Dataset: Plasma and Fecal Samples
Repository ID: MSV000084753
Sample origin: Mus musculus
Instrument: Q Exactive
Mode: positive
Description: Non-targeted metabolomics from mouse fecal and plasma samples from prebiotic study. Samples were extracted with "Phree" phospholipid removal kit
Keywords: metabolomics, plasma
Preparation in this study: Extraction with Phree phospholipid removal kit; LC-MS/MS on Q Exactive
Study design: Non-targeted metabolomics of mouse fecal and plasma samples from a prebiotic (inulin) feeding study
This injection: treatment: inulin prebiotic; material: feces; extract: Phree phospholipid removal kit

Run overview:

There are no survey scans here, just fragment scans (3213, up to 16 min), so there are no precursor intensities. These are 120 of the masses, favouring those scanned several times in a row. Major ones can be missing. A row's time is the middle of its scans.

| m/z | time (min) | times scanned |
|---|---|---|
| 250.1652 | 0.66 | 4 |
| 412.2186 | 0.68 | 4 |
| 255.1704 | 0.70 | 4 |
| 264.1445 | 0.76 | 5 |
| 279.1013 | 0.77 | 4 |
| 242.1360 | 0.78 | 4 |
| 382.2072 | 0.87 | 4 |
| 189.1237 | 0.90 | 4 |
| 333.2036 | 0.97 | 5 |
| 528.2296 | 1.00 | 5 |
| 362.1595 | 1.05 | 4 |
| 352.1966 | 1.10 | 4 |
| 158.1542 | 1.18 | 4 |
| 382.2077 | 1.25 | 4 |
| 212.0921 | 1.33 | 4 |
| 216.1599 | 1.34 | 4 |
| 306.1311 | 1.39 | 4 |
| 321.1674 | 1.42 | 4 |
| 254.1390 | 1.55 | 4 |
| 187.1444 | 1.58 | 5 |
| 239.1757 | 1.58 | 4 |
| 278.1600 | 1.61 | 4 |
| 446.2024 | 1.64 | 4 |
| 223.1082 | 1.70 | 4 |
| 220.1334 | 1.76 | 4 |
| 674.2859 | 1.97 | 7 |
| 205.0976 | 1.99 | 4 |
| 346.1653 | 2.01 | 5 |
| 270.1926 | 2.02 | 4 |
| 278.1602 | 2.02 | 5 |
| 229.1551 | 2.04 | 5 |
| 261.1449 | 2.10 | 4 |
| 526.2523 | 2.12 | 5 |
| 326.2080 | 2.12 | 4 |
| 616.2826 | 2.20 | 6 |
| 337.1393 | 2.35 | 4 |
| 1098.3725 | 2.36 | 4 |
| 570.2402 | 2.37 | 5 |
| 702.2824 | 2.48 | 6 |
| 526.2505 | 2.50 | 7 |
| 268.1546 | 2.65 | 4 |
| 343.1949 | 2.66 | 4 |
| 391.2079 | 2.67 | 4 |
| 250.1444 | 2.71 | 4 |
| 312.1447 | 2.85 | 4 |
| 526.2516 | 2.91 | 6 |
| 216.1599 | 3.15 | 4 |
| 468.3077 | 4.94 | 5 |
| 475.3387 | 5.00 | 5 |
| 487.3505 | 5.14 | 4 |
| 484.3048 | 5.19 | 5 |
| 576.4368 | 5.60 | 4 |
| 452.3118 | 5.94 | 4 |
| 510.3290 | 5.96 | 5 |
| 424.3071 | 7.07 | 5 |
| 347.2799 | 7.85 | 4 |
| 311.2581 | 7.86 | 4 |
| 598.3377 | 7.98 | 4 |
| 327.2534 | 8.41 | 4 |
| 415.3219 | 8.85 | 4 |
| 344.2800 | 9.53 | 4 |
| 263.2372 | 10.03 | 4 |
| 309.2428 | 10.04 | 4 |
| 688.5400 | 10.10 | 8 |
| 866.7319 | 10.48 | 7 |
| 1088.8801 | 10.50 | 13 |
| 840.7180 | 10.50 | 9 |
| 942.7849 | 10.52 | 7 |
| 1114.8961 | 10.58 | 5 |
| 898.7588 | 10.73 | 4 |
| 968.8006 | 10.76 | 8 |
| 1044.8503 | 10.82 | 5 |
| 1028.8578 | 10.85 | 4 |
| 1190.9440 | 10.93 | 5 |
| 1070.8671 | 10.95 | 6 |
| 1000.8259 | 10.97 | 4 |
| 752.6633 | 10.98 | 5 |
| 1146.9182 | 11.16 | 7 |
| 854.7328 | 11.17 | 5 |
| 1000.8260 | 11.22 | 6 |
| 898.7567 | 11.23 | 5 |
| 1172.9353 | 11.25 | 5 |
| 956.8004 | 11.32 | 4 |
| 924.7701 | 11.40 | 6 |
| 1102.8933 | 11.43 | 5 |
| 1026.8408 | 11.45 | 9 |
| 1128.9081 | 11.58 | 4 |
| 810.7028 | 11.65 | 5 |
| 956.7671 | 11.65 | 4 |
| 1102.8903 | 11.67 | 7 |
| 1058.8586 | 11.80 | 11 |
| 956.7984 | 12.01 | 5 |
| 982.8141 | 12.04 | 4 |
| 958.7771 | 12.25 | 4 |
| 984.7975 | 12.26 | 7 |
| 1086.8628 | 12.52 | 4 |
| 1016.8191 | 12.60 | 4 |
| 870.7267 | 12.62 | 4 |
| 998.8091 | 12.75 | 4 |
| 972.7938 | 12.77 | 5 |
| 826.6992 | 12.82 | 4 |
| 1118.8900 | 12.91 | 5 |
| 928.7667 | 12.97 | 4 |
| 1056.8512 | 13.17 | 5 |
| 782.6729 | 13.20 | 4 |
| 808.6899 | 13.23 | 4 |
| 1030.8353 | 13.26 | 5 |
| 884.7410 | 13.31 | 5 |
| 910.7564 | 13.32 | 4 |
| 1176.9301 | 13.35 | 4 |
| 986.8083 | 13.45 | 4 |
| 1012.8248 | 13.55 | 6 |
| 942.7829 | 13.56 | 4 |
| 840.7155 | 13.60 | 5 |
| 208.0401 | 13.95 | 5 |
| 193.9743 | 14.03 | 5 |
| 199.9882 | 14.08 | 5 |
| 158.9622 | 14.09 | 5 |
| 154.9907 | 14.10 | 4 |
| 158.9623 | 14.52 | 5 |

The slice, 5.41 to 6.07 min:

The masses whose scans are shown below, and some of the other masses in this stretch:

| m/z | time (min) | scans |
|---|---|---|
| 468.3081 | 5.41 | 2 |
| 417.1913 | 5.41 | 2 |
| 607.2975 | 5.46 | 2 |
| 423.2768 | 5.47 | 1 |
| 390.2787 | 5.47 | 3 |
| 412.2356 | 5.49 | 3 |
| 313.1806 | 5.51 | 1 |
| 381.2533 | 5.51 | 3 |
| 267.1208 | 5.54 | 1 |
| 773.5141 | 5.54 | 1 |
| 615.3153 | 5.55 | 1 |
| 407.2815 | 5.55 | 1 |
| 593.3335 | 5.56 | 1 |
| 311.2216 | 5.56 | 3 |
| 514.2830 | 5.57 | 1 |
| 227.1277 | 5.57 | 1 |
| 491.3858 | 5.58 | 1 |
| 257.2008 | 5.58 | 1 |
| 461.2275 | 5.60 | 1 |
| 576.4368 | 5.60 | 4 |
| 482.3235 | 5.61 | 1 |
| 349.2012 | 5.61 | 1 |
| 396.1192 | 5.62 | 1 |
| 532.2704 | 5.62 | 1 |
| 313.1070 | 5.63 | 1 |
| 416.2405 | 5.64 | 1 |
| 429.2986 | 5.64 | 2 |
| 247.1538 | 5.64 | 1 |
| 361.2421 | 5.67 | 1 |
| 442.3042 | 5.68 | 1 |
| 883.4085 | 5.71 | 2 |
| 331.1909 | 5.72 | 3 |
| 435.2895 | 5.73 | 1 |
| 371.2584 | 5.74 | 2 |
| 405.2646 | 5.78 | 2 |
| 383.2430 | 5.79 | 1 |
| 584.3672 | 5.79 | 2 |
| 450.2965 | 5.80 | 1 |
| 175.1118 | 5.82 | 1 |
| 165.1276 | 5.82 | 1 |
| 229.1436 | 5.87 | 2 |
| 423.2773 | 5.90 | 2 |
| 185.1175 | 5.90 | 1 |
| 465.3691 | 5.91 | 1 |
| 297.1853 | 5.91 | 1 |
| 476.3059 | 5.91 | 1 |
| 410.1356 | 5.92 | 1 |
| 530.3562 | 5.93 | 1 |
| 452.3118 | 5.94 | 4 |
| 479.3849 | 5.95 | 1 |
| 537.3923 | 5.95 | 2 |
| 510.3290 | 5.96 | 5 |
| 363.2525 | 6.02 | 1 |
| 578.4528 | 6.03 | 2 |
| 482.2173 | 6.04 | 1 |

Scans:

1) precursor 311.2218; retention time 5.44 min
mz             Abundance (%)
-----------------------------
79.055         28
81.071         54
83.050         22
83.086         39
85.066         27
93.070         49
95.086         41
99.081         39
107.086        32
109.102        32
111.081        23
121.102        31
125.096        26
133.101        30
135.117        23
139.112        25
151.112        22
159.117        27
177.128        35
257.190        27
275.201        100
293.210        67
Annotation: Ion formula C18H31O4+; adduct and structure open.
Peaks: 293.210 C18H29O3+ | 275.201 C18H27O2+ | 257.190 C18H25O+ | 177.128 C12H17O+ | 159.117 C12H15+ | 151.112 C10H15O+ | 139.112 C9H15O+ | 135.117 C10H15+ | 133.101 C10H13+ | 125.096 C8H13O+ | 121.102 C9H13+ | 111.081 C7H11O+ | 109.102 C8H13+ | 107.086 C8H11+ | 99.081 C6H11O+ | 95.086 C7H11+ | 93.070 C7H9+ | 85.066 C5H9O+ | 83.086 C6H11+ | 83.050 C5H7O+ | 81.071 C6H9+ | 79.055 C6H7+

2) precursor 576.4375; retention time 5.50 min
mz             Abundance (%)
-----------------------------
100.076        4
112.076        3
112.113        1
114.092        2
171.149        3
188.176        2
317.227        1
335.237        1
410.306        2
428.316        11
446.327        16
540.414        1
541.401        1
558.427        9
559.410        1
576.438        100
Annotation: Ion C33H58N3O5+, likely [M+H]+ of C33H57N3O5; structure open. Class: Steroids and steroid derivatives.
Peaks: 576.438 C33H58N3O5+ precursor | 559.410 C33H55N2O5+ | 558.427 C33H56N3O4+ | 541.401 C33H53N2O4+ | 446.327 C27H44NO4+ | 428.316 C27H42NO3+ | 410.306 C24H42O5+• | 188.176 C9H22N3O+ | 171.149 C9H19N2O+ | 114.092 C6H12NO+ | 112.076 C6H10NO+ | 100.076 C5H10NO+
Candidates for C33H57N3O5 [M+H]+, with the chance of each: CC(=O)NCCCCNCCCNC(=O)CCC(C)C1CCC2C3C(=O)CC4CC(O)CCC4(C)C3CC(O)C12C (in silico): 7% | CC(=O)NCCCCNCCCNC(=O)CCC(C)C1CCC2C3C(=O)C(O)C4CC(O)CCC4(C)C3CCC12C (in silico): 3% | CC(=O)NCCCNCCCCNC(=O)CCC(C)C1CCC2C3C(=O)CC4CC(O)CCC4(C)C3CC(O)C12C (in silico): 3% | none of these: 87%

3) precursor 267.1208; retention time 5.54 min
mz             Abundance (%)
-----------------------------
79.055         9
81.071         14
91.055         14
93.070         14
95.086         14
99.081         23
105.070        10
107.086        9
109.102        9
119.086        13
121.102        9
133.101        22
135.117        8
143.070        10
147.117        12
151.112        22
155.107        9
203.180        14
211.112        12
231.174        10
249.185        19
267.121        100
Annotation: Best ion formula, uncertain: C12H20NaO5+. This spectrum alone may not be enough to confirm it.
Peaks: 267.121 C12H20NaO5+ precursor | 155.107 C9H15O2+ | 151.112 C10H15O+ | 147.117 C11H15+ | 143.070 C7H11O3+ | 135.117 C10H15+ | 133.101 C10H13+ | 121.102 C9H13+ | 119.086 C9H11+ | 109.102 C8H13+ | 107.086 C8H11+ | 105.070 C8H9+ | 99.081 C6H11O+ | 95.086 C7H11+ | 93.070 C7H9+ | 91.055 C7H7+ | 81.071 C6H9+ | 79.055 C6H7+

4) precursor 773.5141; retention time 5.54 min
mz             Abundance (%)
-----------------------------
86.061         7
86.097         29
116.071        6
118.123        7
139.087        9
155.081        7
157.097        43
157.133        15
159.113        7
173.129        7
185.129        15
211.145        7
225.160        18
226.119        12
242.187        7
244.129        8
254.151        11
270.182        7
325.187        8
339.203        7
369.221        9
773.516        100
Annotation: Best ion formula, uncertain: C36H69N8O10+.
Peaks: 773.516 C36H69N8O10+ precursor | 270.182 C13H24N3O3+ | 254.151 C12H20N3O3+ | 244.129 C10H18N3O4+ | 242.187 C12H24N3O2+ | 226.119 C10H16N3O3+ | 225.160 C12H21N2O2+ | 211.145 C11H19N2O2+ | 185.129 C9H17N2O2+ | 173.129 C8H17N2O2+ | 159.113 C7H15N2O2+ | 157.133 C8H17N2O+ | 157.097 C7H13N2O2+ | 155.081 C7H11N2O2+ | 139.087 C7H11N2O+ | 118.123 C6H16NO+ | 116.071 C5H10NO2+ | 86.097 C5H12N+ | 86.061 C4H8NO+

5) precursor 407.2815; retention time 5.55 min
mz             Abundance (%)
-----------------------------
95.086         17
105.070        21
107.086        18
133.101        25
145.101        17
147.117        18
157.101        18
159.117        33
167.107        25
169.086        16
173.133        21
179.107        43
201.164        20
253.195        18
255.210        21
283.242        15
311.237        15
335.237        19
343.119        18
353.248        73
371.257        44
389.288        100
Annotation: Ion C24H39O5+, likely [M+H]+ of C24H38O5; structure open.
Peaks: 353.248 C24H33O2+ | 335.237 C24H31O+ | 311.237 C22H31O+ | 283.242 C21H31+ | 255.210 C19H27+ | 201.164 C15H21+ | 179.107 C11H15O2+ | 173.133 C13H17+ | 169.086 C9H13O3+ | 167.107 C10H15O2+ | 159.117 C12H15+ | 157.101 C12H13+ | 147.117 C11H15+ | 145.101 C11H13+ | 133.101 C10H13+ | 107.086 C8H11+ | 105.070 C8H9+ | 95.086 C7H11+

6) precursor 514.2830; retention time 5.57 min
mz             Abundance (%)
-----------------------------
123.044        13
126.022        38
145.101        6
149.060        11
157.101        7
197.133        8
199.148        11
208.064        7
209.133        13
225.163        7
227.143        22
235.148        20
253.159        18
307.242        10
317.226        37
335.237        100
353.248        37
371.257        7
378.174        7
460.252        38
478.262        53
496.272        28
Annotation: Tentatively 7-oxo-taurodeoxycholate, CC(CCC(=O)NCCS(=O)(=O)O)C1CCC2C3C(=O)CC4CC(O)CCC4(C)C3CC(O)C12C (C26H43NO7S, [M+H]+). Class: Steroids and steroid derivatives.
Peaks: 496.272 C26H42NO6S+ | 478.262 C26H40NO5S+ | 460.252 C26H38NO4S+ | 371.257 C24H35O3+ | 353.248 C24H33O2+ | 335.237 C24H31O+ | 317.226 C24H29+ | 307.242 C23H31+ | 253.159 C18H21O+ | 235.148 C18H19+ | 227.143 C16H19O+ | 225.163 C17H21+ | 209.133 C16H17+ | 208.064 C7H14NO4S+ | 199.148 C15H19+ | 197.133 C15H17+ | 157.101 C12H13+ | 149.060 C9H9O2+ | 145.101 C11H13+ | 126.022 C2H8NO3S+ | 123.044 C7H7O2+
Candidates for C26H43NO7S [M+H]+, with the chance of each: 7-oxo-taurodeoxycholate, CC(CCC(=O)NCCS(=O)(=O)O)C1CCC2C3C(=O)CC4CC(O)CCC4(C)C3CC(O)C12C: 53% | none of these: 47%

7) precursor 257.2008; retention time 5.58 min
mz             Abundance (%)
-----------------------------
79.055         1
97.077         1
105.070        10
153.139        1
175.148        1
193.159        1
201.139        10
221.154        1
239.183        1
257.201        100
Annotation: Best ion formula, uncertain: C17H25N2+.
Peaks: 257.201 C17H25N2+ precursor | 201.139 C13H17N2+ | 175.148 C13H19+ | 153.139 C9H17N2+ | 105.070 C8H9+ | 97.077 C5H9N2+ | 79.055 C6H7+

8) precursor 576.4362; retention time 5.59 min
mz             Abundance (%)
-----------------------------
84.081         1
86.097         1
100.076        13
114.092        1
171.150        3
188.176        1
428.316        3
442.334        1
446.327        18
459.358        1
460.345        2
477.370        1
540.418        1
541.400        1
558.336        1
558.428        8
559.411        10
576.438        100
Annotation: Ion C33H58N3O5+, likely [M+H]+ of C33H57N3O5; structure open. Class: Steroids and steroid derivatives.
Peaks: 576.438 C33H58N3O5+ precursor | 559.411 C33H55N2O5+ | 558.428 C33H56N3O4+ | 541.400 C33H53N2O4+ | 540.418 C33H54N3O3+ | 446.327 C27H44NO4+ | 442.334 C28H44NO3+ | 428.316 C27H42NO3+ | 188.176 C9H22N3O+ | 171.150 C9H19N2O+ | 114.092 C6H12NO+ | 100.076 C5H10NO+ | 84.081 C5H10N+
Candidates for C33H57N3O5 [M+H]+, with the chance of each: CC(=O)NCCCCNCCCNC(=O)CCC(C)C1CCC2C3C(=O)CC4CC(O)CCC4(C)C3CC(O)C12C (in silico): 7% | CC(=O)NCCCCNCCCNC(=O)CCC(C)C1CCC2C3C(=O)C(O)C4CC(O)CCC4(C)C3CCC12C (in silico): 3% | CC(=O)NCCCNCCCCNC(=O)CCC(C)C1CCC2C3C(=O)CC4CC(O)CCC4(C)C3CC(O)C12C (in silico): 3% | none of these: 87%

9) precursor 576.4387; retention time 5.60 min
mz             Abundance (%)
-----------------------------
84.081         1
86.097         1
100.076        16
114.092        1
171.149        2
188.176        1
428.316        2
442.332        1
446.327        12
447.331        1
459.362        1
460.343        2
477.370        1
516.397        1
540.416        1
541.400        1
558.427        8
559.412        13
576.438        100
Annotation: Ion C33H58N3O5+, likely [M+H]+ of C33H57N3O5; structure open.
Peaks: 576.438 C33H58N3O5+ precursor | 559.412 C33H55N2O5+ | 558.427 C33H56N3O4+ | 541.400 C33H53N2O4+ | 477.370 C28H49N2O4+ | 460.343 C28H46NO4+ | 446.327 C27H44NO4+ | 442.332 C28H44NO3+ | 428.316 C27H42NO3+ | 188.176 C9H22N3O+ | 171.149 C9H19N2O+ | 114.092 C6H12NO+ | 100.076 C5H10NO+
Candidates for C33H57N3O5 [M+H]+, with the chance of each: CC(=O)NCCCCNCCCNC(=O)CCC(C)C1CCC2C3C(=O)CC4CC(O)CCC4(C)C3CC(O)C12C (in silico): 7% | CC(=O)NCCCCNCCCNC(=O)CCC(C)C1CCC2C3C(=O)C(O)C4CC(O)CCC4(C)C3CCC12C (in silico): 3% | CC(=O)NCCCNCCCCNC(=O)CCC(C)C1CCC2C3C(=O)CC4CC(O)CCC4(C)C3CC(O)C12C (in silico): 3% | none of these: 87%

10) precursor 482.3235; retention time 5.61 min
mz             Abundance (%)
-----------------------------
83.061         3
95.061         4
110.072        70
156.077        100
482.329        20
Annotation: Best ion formula, uncertain: C28H45NNaO4+. This ion alone may not settle the call.

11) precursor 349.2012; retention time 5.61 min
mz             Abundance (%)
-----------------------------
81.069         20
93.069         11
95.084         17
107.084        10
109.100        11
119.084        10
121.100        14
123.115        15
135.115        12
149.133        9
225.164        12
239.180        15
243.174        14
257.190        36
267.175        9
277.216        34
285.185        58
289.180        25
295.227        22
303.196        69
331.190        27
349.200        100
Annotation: Ion C20H29O5+, likely [M+H]+ of C20H28O5; structure open.
Peaks: 349.200 C20H29O5+ precursor | 331.190 C20H27O4+ | 303.196 C19H27O3+ | 289.180 C18H25O3+ | 285.185 C19H25O2+ | 277.216 C18H29O2+ | 267.175 C19H23O+ | 257.190 C18H25O+ | 243.174 C17H23O+ | 239.180 C18H23+ | 225.164 C17H21+ | 149.133 C11H17+
Candidates for C20H28O5 [M+H]+, with the chance of each: Gibberellin A53, C=C1CC23CC1(O)CCC2C1(C)CCCC(C)(C(=O)O)C1C3C(=O)O: 8% | C=C1CC23CC1CCC2C1(CO)CCCC(C)(C(=O)O)C1C3C(=O)O: 7% | C=C1CC2(C=O)CC1CCC2C1(C)CCCC(C)(C(=O)O)C1C(=O)O: 3% | none of these: 82%

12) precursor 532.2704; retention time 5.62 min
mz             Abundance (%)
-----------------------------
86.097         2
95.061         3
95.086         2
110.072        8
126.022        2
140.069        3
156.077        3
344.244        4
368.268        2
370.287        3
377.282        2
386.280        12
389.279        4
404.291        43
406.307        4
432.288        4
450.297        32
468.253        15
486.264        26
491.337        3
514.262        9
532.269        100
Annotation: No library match. Formula candidates: C24H42N3O8S+, score 0.25; C24H44N3O6P2+, score 0.08. Precursor loses H2O to 514.262, CH2O2 to 486.264, CH2O2 + H2O to 468.253. Small ions: 156.077 C6H10N3O2+, 95.086 C7H11+, 95.061 C5H7N2+, 86.097 C5H12N+.

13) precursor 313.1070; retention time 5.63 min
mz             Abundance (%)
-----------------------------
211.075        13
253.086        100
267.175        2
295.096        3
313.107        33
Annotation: Best ion formula, uncertain: C18H17O5+.
Peaks: 313.107 C18H17O5+ precursor | 253.086 C16H13O3+ | 211.075 C14H11O2+
Candidates for C18H16O5 [M+H]+, with the chance of each: Combretastatin D-1, O=C1CCc2ccc(O)c(c2)Oc2ccc(cc2)C2OC2CO1: 26% | O=C1CCc2ccc(O)c(c2)Oc2cccc(c2)C2OC2CO1: 4% | none of these: 70%

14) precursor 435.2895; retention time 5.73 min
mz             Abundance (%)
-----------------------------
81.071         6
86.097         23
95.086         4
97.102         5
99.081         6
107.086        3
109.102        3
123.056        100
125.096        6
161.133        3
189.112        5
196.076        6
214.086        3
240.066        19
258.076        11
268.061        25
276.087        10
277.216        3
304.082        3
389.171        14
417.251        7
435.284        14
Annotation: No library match. Formula: undetermined. Small ions: 125.096 C8H13O+, 123.056 C6H7N2O+, 99.081 C6H11O+, 97.102 C7H13+, 86.097 C5H12N+, 81.071 C6H9+. Possible markers: 86.097 (leucine or isoleucine immonium).

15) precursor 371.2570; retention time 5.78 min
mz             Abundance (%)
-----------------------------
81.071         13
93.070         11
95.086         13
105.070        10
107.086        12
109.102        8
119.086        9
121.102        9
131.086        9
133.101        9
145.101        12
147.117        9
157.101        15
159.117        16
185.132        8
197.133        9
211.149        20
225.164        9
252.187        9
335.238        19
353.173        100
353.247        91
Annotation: Ion formula C24H35O3+; adduct and structure open. Class: Steroids and steroid derivatives.
Peaks: 353.247 C24H33O2+ | 335.238 C24H31O+ | 225.164 C17H21+ | 211.149 C16H19+ | 197.133 C15H17+ | 185.132 C14H17+ | 159.117 C12H15+ | 157.101 C12H13+ | 147.117 C11H15+ | 145.101 C11H13+ | 133.101 C10H13+ | 131.086 C10H11+ | 121.102 C9H13+ | 119.086 C9H11+ | 109.102 C8H13+ | 107.086 C8H11+ | 105.070 C8H9+ | 95.086 C7H11+ | 93.070 C7H9+ | 81.071 C6H9+

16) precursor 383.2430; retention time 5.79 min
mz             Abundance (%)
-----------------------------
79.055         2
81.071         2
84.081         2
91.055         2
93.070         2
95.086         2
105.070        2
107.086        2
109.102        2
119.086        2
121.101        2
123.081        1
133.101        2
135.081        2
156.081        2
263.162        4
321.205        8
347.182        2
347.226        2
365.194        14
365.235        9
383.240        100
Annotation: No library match. Formula: undetermined. Small ions: 156.081 C11H10N+, 135.081 C9H11O+, 133.101 C10H13+, 123.081 C8H11O+, 121.101 C9H13+, 119.086 C9H11+, 109.102 C8H13+, 107.086 C8H11+, 105.070 C8H9+, 95.086 C7H11+, 93.070 C7H9+, 91.055 C7H7+, 84.081 C5H10N+, 81.071 C6H9+, 79.055 C6H7+.

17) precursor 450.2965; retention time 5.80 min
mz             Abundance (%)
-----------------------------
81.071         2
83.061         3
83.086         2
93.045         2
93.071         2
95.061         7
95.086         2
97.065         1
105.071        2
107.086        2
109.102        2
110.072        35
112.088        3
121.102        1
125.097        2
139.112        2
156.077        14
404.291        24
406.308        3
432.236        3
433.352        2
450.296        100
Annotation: Ion C24H40N3O5+, likely [M+H]+ of C24H39N3O5; structure open. Class: Carboxylic acids and derivatives. A better scan would help confirm this.
Peaks: 450.296 C24H40N3O5+ precursor | 406.308 C23H40N3O3+ | 404.291 C23H38N3O3+ | 156.077 C6H10N3O2+ | 139.112 C9H15O+ | 125.097 C8H13O+ | 121.102 C9H13+ | 112.088 C5H10N3+ | 110.072 C5H8N3+ | 109.102 C8H13+ | 107.086 C8H11+ | 105.071 C8H9+ | 95.086 C7H11+ | 95.061 C5H7N2+ | 93.071 C7H9+ | 93.045 C5H5N2+ | 83.086 C6H11+ | 83.061 C4H7N2+ | 81.071 C6H9+

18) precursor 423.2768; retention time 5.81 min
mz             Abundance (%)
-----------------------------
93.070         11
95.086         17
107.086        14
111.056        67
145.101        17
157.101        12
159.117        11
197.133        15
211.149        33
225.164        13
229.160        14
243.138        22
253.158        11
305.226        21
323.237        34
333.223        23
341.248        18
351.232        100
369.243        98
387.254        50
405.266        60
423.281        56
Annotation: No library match. Formula candidates: C25H35N4O2+, score 0.69. Top candidate: [M+H]+ of C25H34N4O2. Assuming C25H35N4O2+: fragment formulas: 405.266 C25H33N4O+, 387.254 C25H31N4+, 341.248 C23H33O2+, 323.237 C23H31O+, 305.226 C23H29+, 243.138 C16H19O2+, 229.160 C16H21O+, 225.164 C17H21+, 211.149 C16H19+, 197.133 C15H17+, 159.117 C12H15+, 157.101 C12H13+, 145.101 C11H13+, 111.056 C5H7N2O+, 107.086 C8H11+, 95.086 C7H11+, 93.070 C7H9+. Precursor loses H2O to 405.266.

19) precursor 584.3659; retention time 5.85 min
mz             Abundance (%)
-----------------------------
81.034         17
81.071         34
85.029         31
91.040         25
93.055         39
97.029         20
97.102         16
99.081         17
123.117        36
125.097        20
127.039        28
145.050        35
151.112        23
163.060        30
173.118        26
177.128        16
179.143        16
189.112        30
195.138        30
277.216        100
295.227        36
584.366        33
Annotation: Ion C27H54NO12+, likely [M+NH4]+ of C27H50O12; structure open.
Peaks: 584.366 C27H54NO12+ precursor | 295.227 C18H31O3+ | 277.216 C18H29O2+ | 195.138 C12H19O2+ | 189.112 C9H17O4+ | 179.143 C12H19O+ | 177.128 C12H17O+ | 173.118 C9H17O3+ | 163.060 C6H11O5+ | 151.112 C10H15O+ | 145.050 C6H9O4+ | 127.039 C6H7O3+ | 125.097 C8H13O+ | 123.117 C9H15+ | 99.081 C6H11O+ | 97.102 C7H13+ | 97.029 C5H5O2+ | 93.055 C3H9O3+ | 91.040 C3H7O3+ | 85.029 C4H5O2+ | 81.071 C6H9+ | 81.034 C5H5O+

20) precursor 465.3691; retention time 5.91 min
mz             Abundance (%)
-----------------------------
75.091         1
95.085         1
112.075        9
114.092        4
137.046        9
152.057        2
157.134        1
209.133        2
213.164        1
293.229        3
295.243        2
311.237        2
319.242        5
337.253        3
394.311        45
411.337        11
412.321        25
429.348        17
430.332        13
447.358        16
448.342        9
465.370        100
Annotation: Formula C27H48N2O4, ion [M+H]+. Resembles 1,3-diaminopropane-CA (CC(CCC(=O)NCCCN)C1CCC2C3C(O)CC4CC(O)CCC4(C)C3CC(O)C12C) but not peak for peak; possibly an isomer.
Peaks: 465.370 C27H49N2O4+ precursor | 448.342 C27H46NO4+ | 430.332 C27H44NO3+ | 412.321 C27H42NO2+ | 411.337 C27H43N2O+ | 394.311 C27H40NO+ | 337.253 C24H33O+ | 319.242 C24H31+ | 213.164 C16H21+ | 209.133 C16H17+ | 157.134 C8H17N2O+ | 114.092 C6H12NO+ | 95.085 C7H11+ | 75.091 C3H11N2+

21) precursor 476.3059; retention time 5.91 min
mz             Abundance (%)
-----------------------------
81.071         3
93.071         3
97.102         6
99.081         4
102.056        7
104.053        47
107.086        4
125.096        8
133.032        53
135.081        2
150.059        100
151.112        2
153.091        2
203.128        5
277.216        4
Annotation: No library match. Formula candidates: C24H46NO6S+, score 0.27. Small ions: 125.096 C8H13O+, 102.056 C4H8NO2+, 97.102 C7H13+.

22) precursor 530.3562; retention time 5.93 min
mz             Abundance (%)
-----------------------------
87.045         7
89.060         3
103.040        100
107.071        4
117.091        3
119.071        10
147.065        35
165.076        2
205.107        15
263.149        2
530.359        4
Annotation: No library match. Formula: undetermined. Small ions: 119.071 C5H11O3+, 103.040 C4H7O3+, 87.045 C4H7O2+.

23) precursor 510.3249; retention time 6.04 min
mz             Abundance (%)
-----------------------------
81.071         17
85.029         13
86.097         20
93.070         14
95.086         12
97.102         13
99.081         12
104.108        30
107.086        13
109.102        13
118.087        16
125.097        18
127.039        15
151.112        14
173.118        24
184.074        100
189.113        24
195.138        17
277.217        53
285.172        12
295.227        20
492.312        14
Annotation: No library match. Formula candidates: C28H48NO5S+, score 0.84. Top candidate: [M+H]+ of C28H47NO5S. Assuming C28H48NO5S+: assigned ions: 295.227 C18H31O3+, 285.172 C15H25O5+, 277.217 C18H29O2+, 195.138 C12H19O2+, 189.113 C9H17O4+, 173.118 C9H17O3+, 151.112 C10H15O+, 127.039 C6H7O3+, 125.097 C8H13O+, 118.087 C5H12NO2+, 109.102 C8H13+, 107.086 C8H11+, 104.108 C5H14NO+, 99.081 C6H11O+, 97.102 C7H13+, 95.086 C7H11+, 93.070 C7H9+, 86.097 C5H12N+, 85.029 C4H5O2+, 81.071 C6H9+.

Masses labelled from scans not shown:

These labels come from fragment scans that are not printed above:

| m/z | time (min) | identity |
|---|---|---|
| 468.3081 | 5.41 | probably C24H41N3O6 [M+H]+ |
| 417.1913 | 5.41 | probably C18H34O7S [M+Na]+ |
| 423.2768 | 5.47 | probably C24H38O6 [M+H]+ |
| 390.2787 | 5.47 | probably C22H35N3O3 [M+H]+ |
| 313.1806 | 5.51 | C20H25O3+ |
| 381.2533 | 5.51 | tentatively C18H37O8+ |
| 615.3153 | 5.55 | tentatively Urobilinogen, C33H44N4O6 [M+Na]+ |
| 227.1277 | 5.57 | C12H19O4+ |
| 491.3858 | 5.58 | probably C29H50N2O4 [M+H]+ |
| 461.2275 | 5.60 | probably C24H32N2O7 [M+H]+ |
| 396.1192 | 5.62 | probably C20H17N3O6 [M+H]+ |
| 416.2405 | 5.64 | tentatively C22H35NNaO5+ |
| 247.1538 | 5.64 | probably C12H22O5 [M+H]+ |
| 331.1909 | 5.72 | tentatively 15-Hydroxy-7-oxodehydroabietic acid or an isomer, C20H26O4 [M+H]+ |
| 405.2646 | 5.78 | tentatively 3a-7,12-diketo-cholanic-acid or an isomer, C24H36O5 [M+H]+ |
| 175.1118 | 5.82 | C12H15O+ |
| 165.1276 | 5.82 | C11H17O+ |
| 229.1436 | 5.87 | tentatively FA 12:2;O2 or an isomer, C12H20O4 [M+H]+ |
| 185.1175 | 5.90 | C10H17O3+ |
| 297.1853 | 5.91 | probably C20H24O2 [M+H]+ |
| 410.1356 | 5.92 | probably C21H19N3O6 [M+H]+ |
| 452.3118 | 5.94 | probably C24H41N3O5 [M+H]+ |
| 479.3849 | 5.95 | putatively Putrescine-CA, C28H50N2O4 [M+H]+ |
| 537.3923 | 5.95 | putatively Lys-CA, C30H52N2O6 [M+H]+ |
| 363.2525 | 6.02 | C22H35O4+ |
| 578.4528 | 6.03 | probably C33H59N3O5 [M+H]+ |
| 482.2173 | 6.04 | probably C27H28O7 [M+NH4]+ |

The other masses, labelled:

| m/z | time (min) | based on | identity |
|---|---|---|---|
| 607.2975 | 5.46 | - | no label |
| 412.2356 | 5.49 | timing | probably [M+NH4]+ of the molecule that gives 417.1913 (C18H34O7S) |
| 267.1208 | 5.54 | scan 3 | tentatively C12H20NaO5+ |
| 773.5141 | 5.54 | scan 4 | tentatively C36H69N8O10+ |
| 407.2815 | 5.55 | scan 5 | probably C24H38O5 [M+H]+ |
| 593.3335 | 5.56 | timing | probably [M+H]+ of the molecule that gives 615.3153 (tentatively Urobilinogen) |
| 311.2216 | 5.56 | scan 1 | C18H31O4+ |
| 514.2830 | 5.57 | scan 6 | tentatively 7-oxo-taurodeoxycholate, C26H43NO7S [M+H]+ |
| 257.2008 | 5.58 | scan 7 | tentatively C17H25N2+ |
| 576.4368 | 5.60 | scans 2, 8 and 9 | probably C33H57N3O5 [M+H]+ |
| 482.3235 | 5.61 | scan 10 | tentatively C28H45NNaO4+ |
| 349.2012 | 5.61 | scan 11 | probably C20H28O5 [M+H]+ |
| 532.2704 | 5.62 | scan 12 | no label |
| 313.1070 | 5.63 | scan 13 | tentatively C18H17O5+ |
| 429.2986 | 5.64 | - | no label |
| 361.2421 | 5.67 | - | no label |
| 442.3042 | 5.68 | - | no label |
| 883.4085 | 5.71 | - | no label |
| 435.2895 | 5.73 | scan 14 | no label |
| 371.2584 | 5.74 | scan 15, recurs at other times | C24H35O3+ (perhaps background, or a peak's tail) |
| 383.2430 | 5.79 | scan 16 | no label |
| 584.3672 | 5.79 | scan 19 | probably C27H50O12 [M+NH4]+ |
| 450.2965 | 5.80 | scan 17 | probably C24H39N3O5 [M+H]+ |
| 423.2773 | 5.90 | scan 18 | no label |
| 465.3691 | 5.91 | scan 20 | tentatively 1,3-diaminopropane-CA or an isomer, C27H48N2O4 [M+H]+ |
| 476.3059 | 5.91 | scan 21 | no label |
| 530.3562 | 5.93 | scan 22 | no label |
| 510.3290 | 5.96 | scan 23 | no label |

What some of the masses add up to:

- At 5.41 min, 2 masses probably come from one molecule, C18H34O7S: 417.1913 [M+Na]+ and 412.2356 [M+NH4]+.
- At 5.55 min, 2 masses probably come from one molecule, tentatively Urobilinogen (C33H44N4O6): 615.3153 [M+Na]+ and 593.3335 [M+H]+.